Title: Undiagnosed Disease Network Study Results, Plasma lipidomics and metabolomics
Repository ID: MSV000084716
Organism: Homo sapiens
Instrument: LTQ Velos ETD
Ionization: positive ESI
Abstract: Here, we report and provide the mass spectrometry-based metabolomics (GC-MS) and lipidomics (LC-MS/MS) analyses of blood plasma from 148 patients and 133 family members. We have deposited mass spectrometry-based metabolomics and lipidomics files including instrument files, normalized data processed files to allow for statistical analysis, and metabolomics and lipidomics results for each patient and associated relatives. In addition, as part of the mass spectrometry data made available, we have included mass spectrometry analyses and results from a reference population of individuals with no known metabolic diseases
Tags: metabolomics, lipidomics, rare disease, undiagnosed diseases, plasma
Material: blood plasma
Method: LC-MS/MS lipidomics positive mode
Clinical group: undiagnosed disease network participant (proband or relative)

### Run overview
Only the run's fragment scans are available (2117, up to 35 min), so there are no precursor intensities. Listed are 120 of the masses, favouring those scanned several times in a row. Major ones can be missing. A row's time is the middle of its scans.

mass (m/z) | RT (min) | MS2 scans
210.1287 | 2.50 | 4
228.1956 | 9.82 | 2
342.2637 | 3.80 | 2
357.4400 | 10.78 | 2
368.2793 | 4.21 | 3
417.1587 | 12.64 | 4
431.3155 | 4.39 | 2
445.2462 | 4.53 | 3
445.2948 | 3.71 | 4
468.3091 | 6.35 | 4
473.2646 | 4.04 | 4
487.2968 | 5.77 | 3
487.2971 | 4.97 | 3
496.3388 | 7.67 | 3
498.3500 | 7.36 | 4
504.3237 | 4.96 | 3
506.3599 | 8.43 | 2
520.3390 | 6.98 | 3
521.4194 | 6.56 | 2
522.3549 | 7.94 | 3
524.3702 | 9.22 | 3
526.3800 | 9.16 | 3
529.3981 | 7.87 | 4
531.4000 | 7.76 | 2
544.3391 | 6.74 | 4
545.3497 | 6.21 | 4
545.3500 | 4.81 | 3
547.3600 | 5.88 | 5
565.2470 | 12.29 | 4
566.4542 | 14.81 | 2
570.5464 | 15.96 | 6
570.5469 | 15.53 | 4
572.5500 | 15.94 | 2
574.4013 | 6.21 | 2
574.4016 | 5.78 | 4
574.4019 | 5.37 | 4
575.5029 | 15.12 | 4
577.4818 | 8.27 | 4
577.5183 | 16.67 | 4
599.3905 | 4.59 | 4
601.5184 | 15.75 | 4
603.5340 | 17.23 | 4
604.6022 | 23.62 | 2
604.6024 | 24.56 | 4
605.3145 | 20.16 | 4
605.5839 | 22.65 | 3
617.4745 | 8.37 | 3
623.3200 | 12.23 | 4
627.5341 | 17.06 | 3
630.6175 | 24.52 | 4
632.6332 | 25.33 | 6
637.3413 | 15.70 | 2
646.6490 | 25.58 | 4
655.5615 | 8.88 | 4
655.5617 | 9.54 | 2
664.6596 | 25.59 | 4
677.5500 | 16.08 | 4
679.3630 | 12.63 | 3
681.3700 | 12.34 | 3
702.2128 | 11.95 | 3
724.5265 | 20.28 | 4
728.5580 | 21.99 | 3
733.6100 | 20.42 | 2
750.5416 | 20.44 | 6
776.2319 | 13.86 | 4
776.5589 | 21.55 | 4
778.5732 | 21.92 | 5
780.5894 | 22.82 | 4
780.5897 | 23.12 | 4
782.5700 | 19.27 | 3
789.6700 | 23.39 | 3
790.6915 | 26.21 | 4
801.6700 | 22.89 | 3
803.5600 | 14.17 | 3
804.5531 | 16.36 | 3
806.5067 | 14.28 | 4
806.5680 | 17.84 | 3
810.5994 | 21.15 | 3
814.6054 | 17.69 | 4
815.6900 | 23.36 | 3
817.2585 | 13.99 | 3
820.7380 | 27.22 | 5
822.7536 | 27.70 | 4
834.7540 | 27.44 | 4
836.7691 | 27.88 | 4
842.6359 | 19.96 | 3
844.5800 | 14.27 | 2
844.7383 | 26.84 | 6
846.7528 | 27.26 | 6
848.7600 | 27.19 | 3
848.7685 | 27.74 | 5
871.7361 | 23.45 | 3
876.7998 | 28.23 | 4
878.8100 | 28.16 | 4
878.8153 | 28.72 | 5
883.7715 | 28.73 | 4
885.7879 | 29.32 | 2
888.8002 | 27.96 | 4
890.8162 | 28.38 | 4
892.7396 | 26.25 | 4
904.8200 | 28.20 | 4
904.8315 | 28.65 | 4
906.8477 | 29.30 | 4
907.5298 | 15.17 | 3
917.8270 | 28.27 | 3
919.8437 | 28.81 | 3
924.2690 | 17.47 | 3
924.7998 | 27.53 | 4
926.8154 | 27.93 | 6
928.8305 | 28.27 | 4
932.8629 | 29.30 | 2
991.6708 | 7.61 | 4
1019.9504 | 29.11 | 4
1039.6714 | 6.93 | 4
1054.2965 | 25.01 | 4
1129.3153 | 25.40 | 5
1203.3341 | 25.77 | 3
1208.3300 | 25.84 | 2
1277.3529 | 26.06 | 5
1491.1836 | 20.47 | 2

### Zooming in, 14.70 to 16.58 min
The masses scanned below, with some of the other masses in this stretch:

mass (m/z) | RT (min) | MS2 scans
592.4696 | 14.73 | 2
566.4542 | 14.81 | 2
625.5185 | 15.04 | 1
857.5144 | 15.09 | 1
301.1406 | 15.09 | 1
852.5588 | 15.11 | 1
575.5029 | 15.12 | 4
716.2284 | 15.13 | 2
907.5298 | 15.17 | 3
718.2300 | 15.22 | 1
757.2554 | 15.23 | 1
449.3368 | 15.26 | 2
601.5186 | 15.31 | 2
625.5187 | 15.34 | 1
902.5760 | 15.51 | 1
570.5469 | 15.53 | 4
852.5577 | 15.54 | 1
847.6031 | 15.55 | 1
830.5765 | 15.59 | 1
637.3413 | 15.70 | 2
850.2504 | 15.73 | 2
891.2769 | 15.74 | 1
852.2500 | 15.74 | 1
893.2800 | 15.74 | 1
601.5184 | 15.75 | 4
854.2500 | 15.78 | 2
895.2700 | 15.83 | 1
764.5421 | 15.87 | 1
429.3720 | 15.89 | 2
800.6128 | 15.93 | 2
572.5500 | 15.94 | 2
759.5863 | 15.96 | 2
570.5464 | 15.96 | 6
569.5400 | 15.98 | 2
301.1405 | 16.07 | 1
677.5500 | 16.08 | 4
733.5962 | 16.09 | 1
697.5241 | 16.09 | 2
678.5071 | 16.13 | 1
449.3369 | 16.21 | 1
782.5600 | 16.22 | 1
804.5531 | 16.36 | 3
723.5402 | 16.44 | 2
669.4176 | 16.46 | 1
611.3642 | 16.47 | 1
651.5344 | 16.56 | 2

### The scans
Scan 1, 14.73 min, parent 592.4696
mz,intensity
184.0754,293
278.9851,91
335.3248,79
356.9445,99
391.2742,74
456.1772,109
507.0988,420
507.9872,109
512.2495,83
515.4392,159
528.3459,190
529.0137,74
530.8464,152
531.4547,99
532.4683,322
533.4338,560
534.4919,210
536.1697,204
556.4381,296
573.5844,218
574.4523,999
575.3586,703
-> Ion formula C32H67NO6P+; adduct and structure open. This scan alone may not settle the call.

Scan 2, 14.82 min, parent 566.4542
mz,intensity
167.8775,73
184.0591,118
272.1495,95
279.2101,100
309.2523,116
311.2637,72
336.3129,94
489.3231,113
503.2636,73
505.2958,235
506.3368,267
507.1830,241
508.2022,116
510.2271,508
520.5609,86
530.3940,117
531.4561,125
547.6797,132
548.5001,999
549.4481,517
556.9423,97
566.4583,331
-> Ion formula C30H65NO6P+; adduct and structure open. This scan alone may not settle the call. Some main peaks are unassigned, so the spectrum may be mixed.

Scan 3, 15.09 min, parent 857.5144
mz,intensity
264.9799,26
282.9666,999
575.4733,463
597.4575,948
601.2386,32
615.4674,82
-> Ion formula probably C43H79NaO13P+. This scan alone may not settle the call.

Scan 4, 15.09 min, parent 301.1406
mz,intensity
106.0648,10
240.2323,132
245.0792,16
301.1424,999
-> Ion formula probably C16H22NaO4+.

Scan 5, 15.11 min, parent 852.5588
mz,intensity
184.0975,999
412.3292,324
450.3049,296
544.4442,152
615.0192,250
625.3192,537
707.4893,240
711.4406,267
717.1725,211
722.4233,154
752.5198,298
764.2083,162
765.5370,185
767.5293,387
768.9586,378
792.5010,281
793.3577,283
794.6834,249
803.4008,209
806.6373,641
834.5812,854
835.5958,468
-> Ion formula probably C43H83NO13P+. This ion alone may not settle the call.

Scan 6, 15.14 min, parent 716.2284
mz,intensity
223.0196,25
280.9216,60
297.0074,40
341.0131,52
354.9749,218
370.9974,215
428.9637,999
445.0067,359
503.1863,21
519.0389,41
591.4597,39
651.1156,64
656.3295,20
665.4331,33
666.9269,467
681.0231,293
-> Likely siloxane background ion. This scan alone may not settle the call.

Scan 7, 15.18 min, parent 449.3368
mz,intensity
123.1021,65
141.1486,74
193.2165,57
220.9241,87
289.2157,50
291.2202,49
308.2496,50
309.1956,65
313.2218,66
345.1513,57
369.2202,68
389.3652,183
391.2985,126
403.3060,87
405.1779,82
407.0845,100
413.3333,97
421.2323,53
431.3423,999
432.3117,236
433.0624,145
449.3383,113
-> Ion formula probably C26H45N2O4+. This scan alone may not settle the call. Some main peaks are unassigned, so the spectrum may be mixed.

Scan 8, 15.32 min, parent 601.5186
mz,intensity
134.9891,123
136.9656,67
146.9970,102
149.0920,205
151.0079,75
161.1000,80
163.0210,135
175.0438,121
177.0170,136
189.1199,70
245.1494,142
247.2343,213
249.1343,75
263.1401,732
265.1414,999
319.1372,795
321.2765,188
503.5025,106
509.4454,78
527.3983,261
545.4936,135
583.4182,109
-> Ion formula probably C39H69O4+. This scan alone may not settle the call. Some main peaks are unassigned, so the spectrum may be mixed.

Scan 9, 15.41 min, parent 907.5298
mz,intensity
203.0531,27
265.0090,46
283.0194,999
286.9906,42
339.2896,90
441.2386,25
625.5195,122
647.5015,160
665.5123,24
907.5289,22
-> Likely formula C47H81O13P ([M+Na]+, ion C47H81NaO13P+).
Peaks: 265.0090 C6H11NaO8P+; 283.0194 C6H13NaO9P+; 339.2896 C21H39O3+; 907.5289 C47H81NaO13P+ precursor

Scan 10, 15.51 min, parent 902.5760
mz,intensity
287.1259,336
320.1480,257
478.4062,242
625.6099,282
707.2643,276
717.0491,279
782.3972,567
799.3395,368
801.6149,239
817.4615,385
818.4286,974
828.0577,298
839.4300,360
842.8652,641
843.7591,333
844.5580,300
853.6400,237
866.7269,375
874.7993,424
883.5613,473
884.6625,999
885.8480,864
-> Ion formula probably C47H85NO13P+. This ion alone may not settle the call. Some main peaks are unassigned, so the spectrum may be mixed.

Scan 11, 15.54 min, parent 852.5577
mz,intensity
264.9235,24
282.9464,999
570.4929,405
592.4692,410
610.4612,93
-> Ion formula probably C43H83NO13P+. This ion alone may not settle the call.

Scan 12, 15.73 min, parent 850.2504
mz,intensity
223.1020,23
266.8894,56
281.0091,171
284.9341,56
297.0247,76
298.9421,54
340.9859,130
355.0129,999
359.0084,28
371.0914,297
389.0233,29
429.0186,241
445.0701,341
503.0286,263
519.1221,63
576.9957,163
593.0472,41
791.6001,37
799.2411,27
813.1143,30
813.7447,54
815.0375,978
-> Likely siloxane background ion. This scan alone may not settle the call.

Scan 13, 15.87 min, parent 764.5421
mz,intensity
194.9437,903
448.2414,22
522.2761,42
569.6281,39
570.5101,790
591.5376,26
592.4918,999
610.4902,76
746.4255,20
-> Ion formula probably C40H79NO10P+. This scan alone may not settle the call.

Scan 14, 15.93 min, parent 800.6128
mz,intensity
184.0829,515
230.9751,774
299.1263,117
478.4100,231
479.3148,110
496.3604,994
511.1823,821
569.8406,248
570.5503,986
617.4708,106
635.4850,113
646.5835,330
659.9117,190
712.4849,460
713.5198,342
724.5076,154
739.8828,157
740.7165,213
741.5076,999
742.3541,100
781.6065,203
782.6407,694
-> Ion formula probably C45H87NO8P+. This scan alone may not settle the call. Some main peaks are unassigned, so the spectrum may be mixed.

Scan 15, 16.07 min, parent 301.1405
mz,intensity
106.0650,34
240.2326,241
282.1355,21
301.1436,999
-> Ion formula C16H22NaO4+; adduct and structure open. This ion alone may not settle the call.

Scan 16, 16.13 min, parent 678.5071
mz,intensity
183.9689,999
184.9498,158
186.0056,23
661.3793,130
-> Likely inorganic or metal-containing ion.

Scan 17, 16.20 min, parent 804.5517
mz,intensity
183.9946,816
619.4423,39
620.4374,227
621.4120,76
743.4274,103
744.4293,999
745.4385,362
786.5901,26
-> Ion formula probably C46H79NO8P+. Some main peaks are unassigned, so the spectrum may be mixed.

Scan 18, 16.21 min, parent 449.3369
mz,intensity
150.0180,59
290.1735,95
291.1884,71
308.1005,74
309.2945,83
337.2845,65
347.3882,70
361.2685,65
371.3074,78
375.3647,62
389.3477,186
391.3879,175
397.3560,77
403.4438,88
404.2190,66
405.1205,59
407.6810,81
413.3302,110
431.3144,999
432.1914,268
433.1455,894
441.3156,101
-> Ion formula probably C26H45N2O4+. This scan alone may not settle the call. Some main peaks are unassigned, so the spectrum may be mixed.

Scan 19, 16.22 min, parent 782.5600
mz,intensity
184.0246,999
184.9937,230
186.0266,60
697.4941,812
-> A weak lead: PC 36:5, C44H79NO8P, [M]+. What was isolated is the M+2 isotope of that ion.

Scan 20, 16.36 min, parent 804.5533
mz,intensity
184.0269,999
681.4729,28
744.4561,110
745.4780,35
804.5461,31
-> Ion formula C46H79NO8P+; adduct and structure open. This scan alone may not settle the call.

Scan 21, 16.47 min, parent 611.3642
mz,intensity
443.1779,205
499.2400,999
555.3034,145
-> Ion formula probably C40H52O3P+.
Peaks: 443.1779 C28H28O3P+ loss of C12H24; 499.2400 C32H36O3P+ loss of C8H16; 555.3034 C36H44O3P+ loss of C4H8
Structure candidates for C40H51O3P [M+H]+, most likely first: CC(C)(C)c1ccc(OP(Oc2ccc(-c3ccccc3)cc2)Oc2ccc(C(C)(C)C)cc2C(C)(C)C)c(C(C)(C)C)c1 (in silico) 10%; other 90%

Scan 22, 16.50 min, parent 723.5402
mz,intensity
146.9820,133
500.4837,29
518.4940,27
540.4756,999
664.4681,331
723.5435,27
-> A weak lead: SM 34:2;O2, C39H77N2O6P, [M+Na]+.
Peaks: 146.9820 C2H5NaO4P+; 540.4756 C34H63NNaO2+ loss of C5H14NO4P; 664.4681 C36H68NNaO6P+ loss of C3H9N; 723.5435 C39H77N2NaO6P+ precursor

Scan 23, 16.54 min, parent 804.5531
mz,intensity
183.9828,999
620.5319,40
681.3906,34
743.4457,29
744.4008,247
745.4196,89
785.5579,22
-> Ion formula C46H79NO8P+; adduct and structure open. This scan alone may not settle the call. Some main peaks are unassigned, so the spectrum may be mixed.

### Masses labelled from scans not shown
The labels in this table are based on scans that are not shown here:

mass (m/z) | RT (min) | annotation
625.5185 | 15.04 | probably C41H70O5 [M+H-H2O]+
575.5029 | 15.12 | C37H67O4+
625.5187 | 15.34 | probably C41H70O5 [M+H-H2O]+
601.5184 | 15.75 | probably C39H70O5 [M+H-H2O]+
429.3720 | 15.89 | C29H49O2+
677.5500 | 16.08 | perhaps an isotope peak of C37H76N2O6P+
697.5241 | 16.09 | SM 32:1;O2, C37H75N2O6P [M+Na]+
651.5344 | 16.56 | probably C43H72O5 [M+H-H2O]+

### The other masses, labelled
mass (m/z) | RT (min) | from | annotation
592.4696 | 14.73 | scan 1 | probably C32H67NO6P+
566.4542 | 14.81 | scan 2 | probably C30H65NO6P+ (the spectrum may be mixed)
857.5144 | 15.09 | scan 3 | tentatively C43H79NaO13P+
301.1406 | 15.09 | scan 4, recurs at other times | tentatively C16H22NaO4+ (perhaps background, or a peak's tail)
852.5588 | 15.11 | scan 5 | tentatively C43H83NO13P+
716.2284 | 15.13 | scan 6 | probably a siloxane background ion
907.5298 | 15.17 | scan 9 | probably C47H81O13P [M+Na]+
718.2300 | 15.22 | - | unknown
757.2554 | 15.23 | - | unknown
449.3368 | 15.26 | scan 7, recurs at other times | tentatively C26H45N2O4+ (the spectrum may be mixed) (perhaps background, or a peak's tail)
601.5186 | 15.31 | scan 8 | tentatively C39H69O4+ (the spectrum may be mixed)
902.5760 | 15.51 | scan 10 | tentatively C47H85NO13P+ (the spectrum may be mixed)
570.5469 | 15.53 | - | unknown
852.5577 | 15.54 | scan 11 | tentatively C43H83NO13P+
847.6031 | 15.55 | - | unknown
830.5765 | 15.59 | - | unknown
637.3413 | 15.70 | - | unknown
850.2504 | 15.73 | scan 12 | probably a siloxane background ion
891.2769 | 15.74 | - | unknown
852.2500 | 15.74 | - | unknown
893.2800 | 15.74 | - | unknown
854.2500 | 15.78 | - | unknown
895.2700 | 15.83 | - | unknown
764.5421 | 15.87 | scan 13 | tentatively C40H79NO10P+
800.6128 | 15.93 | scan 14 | tentatively C45H87NO8P+ (the spectrum may be mixed)
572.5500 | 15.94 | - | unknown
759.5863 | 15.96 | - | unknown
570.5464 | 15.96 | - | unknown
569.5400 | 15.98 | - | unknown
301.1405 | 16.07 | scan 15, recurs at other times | probably C16H22NaO4+ (perhaps background, or a peak's tail)
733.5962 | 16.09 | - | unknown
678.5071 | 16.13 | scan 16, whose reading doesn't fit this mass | unknown
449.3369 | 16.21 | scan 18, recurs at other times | tentatively C26H45N2O4+ (the spectrum may be mixed) (perhaps background, or a peak's tail)
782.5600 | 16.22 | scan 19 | perhaps an isotope peak of C44H79NO8P+
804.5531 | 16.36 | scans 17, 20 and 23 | tentatively C46H79NO8P+ (the spectrum may be mixed)
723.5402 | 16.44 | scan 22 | tentatively SM 34:2;O2, C39H77N2O6P [M+Na]+
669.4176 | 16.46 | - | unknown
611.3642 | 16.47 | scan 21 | tentatively C40H52O3P+